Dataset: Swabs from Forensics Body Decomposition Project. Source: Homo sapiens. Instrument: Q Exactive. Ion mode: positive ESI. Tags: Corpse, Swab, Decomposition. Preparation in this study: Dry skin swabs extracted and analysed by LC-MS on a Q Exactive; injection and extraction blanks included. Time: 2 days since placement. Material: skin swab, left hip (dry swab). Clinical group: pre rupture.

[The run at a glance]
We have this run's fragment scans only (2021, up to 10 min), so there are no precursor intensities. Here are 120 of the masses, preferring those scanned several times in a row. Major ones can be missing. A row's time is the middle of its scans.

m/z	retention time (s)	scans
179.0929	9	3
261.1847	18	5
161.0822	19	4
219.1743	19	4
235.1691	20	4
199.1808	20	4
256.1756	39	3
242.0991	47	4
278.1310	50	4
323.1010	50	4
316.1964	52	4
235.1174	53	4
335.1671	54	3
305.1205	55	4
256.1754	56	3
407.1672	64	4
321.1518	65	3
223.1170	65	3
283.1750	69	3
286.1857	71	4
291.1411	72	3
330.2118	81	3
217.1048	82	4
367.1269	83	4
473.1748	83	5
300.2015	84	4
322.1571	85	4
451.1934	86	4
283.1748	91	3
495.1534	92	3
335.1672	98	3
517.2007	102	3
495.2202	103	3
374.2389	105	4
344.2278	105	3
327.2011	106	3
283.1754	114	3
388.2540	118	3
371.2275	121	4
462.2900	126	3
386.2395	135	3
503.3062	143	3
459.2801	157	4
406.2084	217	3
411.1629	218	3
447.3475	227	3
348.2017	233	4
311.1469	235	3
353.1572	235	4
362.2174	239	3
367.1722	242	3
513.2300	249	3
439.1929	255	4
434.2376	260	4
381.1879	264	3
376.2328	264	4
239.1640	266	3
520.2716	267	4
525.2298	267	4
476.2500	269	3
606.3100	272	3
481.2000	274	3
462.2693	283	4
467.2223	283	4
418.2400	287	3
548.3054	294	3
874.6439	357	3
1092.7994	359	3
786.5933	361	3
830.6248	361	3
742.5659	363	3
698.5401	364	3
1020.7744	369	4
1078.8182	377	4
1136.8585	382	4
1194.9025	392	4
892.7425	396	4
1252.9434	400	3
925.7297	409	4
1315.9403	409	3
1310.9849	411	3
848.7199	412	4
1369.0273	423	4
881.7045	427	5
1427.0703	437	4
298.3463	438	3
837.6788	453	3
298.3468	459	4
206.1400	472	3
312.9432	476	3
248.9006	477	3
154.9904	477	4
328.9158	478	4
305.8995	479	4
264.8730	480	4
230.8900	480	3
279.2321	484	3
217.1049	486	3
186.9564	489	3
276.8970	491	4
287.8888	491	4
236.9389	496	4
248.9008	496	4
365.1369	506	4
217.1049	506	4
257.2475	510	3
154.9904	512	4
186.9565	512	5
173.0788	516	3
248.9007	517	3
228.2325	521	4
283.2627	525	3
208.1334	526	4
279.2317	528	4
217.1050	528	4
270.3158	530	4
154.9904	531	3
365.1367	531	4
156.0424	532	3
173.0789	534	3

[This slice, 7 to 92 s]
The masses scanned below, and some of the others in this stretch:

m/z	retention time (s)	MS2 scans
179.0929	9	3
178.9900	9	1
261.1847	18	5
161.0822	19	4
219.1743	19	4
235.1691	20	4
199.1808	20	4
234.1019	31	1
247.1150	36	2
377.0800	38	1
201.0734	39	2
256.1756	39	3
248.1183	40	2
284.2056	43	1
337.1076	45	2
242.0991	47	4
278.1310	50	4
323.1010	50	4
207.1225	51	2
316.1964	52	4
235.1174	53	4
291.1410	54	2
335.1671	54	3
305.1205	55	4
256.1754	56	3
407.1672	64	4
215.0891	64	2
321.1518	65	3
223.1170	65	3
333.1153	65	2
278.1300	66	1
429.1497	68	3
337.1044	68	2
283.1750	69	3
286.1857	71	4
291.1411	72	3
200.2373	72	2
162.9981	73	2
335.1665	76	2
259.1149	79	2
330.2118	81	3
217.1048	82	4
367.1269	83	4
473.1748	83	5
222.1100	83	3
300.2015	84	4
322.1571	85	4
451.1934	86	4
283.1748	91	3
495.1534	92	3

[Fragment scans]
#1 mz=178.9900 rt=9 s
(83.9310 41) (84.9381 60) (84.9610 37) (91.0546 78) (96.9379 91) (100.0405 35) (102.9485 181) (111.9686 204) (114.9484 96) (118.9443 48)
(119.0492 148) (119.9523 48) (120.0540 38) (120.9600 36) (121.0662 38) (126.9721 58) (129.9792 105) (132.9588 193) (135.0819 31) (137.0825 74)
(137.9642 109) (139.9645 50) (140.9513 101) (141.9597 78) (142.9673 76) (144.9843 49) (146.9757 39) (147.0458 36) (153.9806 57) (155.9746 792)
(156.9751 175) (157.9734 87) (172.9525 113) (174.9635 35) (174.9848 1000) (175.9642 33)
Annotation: Reads as inorganic or metal-containing ion.

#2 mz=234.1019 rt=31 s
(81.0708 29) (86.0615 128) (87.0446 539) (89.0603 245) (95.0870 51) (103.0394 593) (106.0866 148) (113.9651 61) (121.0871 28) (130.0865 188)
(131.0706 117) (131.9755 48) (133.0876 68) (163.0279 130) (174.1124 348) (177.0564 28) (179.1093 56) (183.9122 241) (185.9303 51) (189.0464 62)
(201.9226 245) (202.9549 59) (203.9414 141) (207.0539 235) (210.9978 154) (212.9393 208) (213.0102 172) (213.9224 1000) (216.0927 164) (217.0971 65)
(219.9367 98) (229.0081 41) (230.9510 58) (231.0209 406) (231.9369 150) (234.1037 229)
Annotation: Precursor loses H2O to 216.0927. Low-mass fragments fit 106.0866 C4H12NO2+, 89.0603 C4H9O2+, 87.0446 C4H7O2+.

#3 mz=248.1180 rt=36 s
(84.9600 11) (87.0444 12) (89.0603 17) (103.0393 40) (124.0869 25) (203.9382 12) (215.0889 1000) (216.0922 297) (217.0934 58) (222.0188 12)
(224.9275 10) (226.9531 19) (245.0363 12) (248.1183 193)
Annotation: Tentative composition C9H20NaO6+. What was isolated is the M+1 isotope of that ion.

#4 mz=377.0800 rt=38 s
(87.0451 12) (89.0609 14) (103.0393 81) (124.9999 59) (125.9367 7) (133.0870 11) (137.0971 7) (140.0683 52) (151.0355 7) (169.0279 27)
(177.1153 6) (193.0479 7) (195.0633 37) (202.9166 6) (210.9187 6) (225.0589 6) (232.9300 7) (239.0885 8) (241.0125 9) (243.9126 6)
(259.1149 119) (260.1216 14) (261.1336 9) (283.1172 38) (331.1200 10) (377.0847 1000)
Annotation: Low-mass fragments fit 137.0971 C9H13O+, 103.0393 C4H7O3+, 89.0609 C4H9O2+, 87.0451 C4H7O2+.

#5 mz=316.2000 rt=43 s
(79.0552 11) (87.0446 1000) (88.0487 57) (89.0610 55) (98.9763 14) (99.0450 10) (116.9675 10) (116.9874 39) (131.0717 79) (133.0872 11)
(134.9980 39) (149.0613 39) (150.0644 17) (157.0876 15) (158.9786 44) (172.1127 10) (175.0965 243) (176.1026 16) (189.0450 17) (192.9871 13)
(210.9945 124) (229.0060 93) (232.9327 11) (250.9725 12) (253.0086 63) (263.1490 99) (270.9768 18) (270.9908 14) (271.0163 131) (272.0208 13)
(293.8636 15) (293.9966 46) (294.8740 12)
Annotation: Low-mass fragments fit 89.0610 C4H9O2+, 87.0446 C4H7O2+.

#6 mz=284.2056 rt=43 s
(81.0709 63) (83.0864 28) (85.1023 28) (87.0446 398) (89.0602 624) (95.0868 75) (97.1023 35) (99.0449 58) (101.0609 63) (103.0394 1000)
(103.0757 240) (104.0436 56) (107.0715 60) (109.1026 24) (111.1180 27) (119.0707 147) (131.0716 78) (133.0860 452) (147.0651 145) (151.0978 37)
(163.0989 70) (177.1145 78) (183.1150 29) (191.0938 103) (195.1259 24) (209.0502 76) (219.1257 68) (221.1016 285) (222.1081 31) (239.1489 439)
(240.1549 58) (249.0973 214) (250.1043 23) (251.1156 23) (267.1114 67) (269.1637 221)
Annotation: Ion C12H30NO6+, likely [M+NH4]+ of C12H26O6; structure open.
Fragment ions: m/z 81.0709 C6H9+; m/z 87.0446 C4H7O2+; m/z 89.0602 C4H9O2+; m/z 95.0868 C7H11+; m/z 99.0449 C5H7O2+; m/z 101.0609 C5H9O2+; m/z 103.0394 C4H7O3+; m/z 103.0757 C5H11O2+; m/z 107.0715 C4H11O3+; m/z 119.0707 C5H11O3+; m/z 131.0716 C6H11O3+; m/z 147.0651 C6H11O4+; m/z 239.1489 C10H23O6+ (loss of C2H7N)

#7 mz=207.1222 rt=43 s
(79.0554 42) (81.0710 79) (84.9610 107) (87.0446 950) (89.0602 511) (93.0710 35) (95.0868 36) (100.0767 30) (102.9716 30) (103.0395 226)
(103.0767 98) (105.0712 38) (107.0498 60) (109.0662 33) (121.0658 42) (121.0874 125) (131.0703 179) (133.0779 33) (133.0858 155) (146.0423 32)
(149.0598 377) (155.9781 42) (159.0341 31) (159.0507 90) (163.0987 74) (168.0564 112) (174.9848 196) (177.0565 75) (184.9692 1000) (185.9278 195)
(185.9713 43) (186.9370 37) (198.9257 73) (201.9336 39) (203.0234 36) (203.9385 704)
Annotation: Ion C9H19O5+, likely [M+H]+ of C9H18O5; structure open. Some main peaks are unassigned, so the spectrum may be mixed.

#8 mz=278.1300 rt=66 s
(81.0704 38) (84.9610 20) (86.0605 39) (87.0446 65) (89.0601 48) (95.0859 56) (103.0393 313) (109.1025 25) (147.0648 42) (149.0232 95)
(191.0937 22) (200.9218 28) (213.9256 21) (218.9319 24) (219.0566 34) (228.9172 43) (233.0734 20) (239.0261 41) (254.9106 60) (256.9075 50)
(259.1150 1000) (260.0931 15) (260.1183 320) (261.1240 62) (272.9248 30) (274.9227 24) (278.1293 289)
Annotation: Low-mass fragments fit 95.0859 C7H11+.

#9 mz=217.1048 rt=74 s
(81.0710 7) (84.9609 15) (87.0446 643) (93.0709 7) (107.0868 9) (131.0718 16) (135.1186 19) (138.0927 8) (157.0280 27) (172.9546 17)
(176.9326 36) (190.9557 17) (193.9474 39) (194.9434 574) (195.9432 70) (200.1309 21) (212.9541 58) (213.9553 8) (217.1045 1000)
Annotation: Reads as inorganic or metal-containing ion.

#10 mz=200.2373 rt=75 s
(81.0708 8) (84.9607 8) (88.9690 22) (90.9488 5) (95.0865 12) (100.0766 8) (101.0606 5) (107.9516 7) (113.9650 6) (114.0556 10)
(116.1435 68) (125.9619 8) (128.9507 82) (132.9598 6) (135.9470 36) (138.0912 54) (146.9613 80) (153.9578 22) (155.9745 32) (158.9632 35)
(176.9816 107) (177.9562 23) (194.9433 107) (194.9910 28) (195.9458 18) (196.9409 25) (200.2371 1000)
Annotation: Reads as inorganic or metal-containing ion.

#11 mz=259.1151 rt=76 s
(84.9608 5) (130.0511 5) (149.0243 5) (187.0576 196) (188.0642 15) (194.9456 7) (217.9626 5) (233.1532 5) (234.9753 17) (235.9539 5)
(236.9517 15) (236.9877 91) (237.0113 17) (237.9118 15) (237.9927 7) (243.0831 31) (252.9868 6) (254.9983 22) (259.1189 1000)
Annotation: Likely calcium adduct ion: CaC10H23N2OS+.

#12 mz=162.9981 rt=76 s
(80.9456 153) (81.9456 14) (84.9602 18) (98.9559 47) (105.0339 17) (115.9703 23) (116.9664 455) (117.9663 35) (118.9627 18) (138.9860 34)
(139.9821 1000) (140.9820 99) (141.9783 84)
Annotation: Reads as inorganic or metal-containing ion.

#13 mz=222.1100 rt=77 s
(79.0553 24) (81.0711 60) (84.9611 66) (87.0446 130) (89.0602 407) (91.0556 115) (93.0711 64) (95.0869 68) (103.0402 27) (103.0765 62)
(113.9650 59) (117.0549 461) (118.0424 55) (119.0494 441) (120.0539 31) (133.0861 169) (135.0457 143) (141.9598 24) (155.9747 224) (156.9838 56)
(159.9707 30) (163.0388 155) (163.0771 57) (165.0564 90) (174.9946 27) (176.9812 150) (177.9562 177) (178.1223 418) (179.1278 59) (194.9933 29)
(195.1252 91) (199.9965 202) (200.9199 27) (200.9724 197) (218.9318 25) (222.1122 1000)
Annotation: Low-mass fragments fit 117.0549 C5H9O3+, 103.0765 C5H11O2+, 95.0869 C7H11+, 93.0711 C7H9+, 89.0602 C4H9O2+, 87.0446 C4H7O2+, 81.0711 C6H9+, 79.0553 C6H7+.

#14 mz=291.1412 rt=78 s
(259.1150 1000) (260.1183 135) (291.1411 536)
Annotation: Tentative composition C11H24NaO7+. Another ion of the same compound would help confirm this.
Fragment ions: m/z 259.1150 C10H20NaO6+ (loss of CH4O); m/z 291.1411 C11H24NaO7+ (precursor)

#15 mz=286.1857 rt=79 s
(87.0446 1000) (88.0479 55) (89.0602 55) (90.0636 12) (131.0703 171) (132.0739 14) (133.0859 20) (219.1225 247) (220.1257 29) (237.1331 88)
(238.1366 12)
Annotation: Ion C11H28NO7+, likely [M+NH4]+ of C11H24O7; structure open.
Structure candidates for C11H24O7 [M+NH4]+, most likely first: COC(O)COCCOCCOCCOCCO, p=15%; other, p=85%
Fragment ions: m/z 87.0446 C4H7O2+; m/z 89.0602 C4H9O2+; m/z 131.0703 C6H11O3+; m/z 219.1225 C10H19O5+; m/z 237.1331 C10H21O6+

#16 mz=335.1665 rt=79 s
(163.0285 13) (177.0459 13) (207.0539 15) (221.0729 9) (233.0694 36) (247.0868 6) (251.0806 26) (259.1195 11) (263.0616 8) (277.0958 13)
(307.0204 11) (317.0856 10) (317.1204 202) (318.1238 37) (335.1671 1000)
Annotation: The ion is C13H28NaO8+. Another ion of the same compound would help confirm this.

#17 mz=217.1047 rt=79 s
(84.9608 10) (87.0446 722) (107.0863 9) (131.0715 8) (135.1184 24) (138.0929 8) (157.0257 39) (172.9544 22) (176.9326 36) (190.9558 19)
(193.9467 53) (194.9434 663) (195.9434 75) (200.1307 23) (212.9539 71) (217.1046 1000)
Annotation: Reads as inorganic or metal-containing ion.

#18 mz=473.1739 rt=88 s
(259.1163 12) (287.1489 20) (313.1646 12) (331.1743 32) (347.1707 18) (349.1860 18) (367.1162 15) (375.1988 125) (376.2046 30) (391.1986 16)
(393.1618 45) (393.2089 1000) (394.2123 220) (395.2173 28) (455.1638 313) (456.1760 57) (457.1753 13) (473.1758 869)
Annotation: Tentative composition C16H35NaO12P+. This scan alone may not settle the call.
Fragment ions: m/z 375.1988 C16H32NaO8+ (loss of H3PO4); m/z 393.2089 C16H34NaO9+ (loss of HPO3); m/z 455.1638 C16H33NaO11P+ (loss of H2O); m/z 473.1758 C16H35NaO12P+ (precursor)

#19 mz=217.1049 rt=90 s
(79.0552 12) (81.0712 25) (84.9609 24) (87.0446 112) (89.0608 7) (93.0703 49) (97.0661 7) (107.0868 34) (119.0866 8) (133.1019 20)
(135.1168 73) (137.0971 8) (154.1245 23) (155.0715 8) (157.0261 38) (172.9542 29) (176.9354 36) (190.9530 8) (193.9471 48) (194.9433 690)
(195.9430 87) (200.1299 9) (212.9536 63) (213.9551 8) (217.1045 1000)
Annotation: Reads as inorganic or metal-containing ion.

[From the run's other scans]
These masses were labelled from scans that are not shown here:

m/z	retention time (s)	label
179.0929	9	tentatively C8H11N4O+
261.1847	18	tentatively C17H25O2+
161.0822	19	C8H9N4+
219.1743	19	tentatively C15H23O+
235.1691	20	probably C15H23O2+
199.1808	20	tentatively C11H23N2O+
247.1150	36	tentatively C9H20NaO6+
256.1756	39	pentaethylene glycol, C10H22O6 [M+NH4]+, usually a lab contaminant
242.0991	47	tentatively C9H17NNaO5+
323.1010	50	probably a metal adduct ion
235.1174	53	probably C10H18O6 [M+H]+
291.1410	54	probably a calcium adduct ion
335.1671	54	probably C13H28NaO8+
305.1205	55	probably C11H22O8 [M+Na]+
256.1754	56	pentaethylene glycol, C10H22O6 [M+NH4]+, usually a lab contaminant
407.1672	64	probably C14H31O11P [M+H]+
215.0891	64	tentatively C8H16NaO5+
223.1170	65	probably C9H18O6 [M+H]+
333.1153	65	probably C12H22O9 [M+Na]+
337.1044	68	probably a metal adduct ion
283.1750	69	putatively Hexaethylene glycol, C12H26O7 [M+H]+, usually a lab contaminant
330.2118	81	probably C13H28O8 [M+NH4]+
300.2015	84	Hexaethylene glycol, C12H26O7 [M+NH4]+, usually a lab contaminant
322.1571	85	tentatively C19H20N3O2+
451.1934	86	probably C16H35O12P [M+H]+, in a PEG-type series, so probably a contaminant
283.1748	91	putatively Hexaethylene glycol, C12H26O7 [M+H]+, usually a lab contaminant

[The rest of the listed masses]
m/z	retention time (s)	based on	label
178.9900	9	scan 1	probably an inorganic or metal-containing ion
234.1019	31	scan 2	not assigned
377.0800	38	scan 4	not assigned
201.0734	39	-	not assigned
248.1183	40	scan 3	perhaps an isotope peak of C9H20NaO6+
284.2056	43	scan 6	probably C12H26O6 [M+NH4]+
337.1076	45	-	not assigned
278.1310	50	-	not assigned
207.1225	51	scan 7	probably C9H18O5 [M+H]+ (the spectrum may be mixed)
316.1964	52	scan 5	not assigned
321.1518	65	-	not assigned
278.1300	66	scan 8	not assigned
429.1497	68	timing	probably [M+Na]+ of the molecule that gives 407.1672 (C14H31O11P)
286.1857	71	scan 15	probably C11H24O7 [M+NH4]+
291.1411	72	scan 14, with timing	probably [M+Na]+ of the molecule that gives 286.1857 (C11H24O7)
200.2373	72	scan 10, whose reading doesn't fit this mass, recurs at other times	not assigned (perhaps background, or a peak's tail)
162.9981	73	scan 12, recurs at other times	probably an inorganic or metal-containing ion (perhaps background, or a peak's tail)
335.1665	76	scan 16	probably C13H28NaO8+
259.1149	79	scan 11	probably a calcium adduct ion
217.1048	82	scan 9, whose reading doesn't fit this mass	not assigned
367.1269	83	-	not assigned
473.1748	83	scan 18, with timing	probably [M+Na]+ of the molecule that gives 451.1934 (C16H35O12P), in a PEG-type series, so probably a contaminant
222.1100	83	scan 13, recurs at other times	not assigned (perhaps background, or a peak's tail)
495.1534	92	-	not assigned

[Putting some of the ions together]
- At 64 s, 2 masses probably come from one molecule, C14H31O11P: 407.1672 [M+H]+ and 429.1497 [M+Na]+.
- At 71 s, 2 masses probably come from one molecule, C11H24O7: 286.1857 [M+NH4]+ and 291.1411 [M+Na]+.
- At 86 s, 2 masses probably come from one molecule, C16H35O12P, in a PEG-type series, so probably a contaminant: 451.1934 [M+H]+ and 473.1748 [M+Na]+.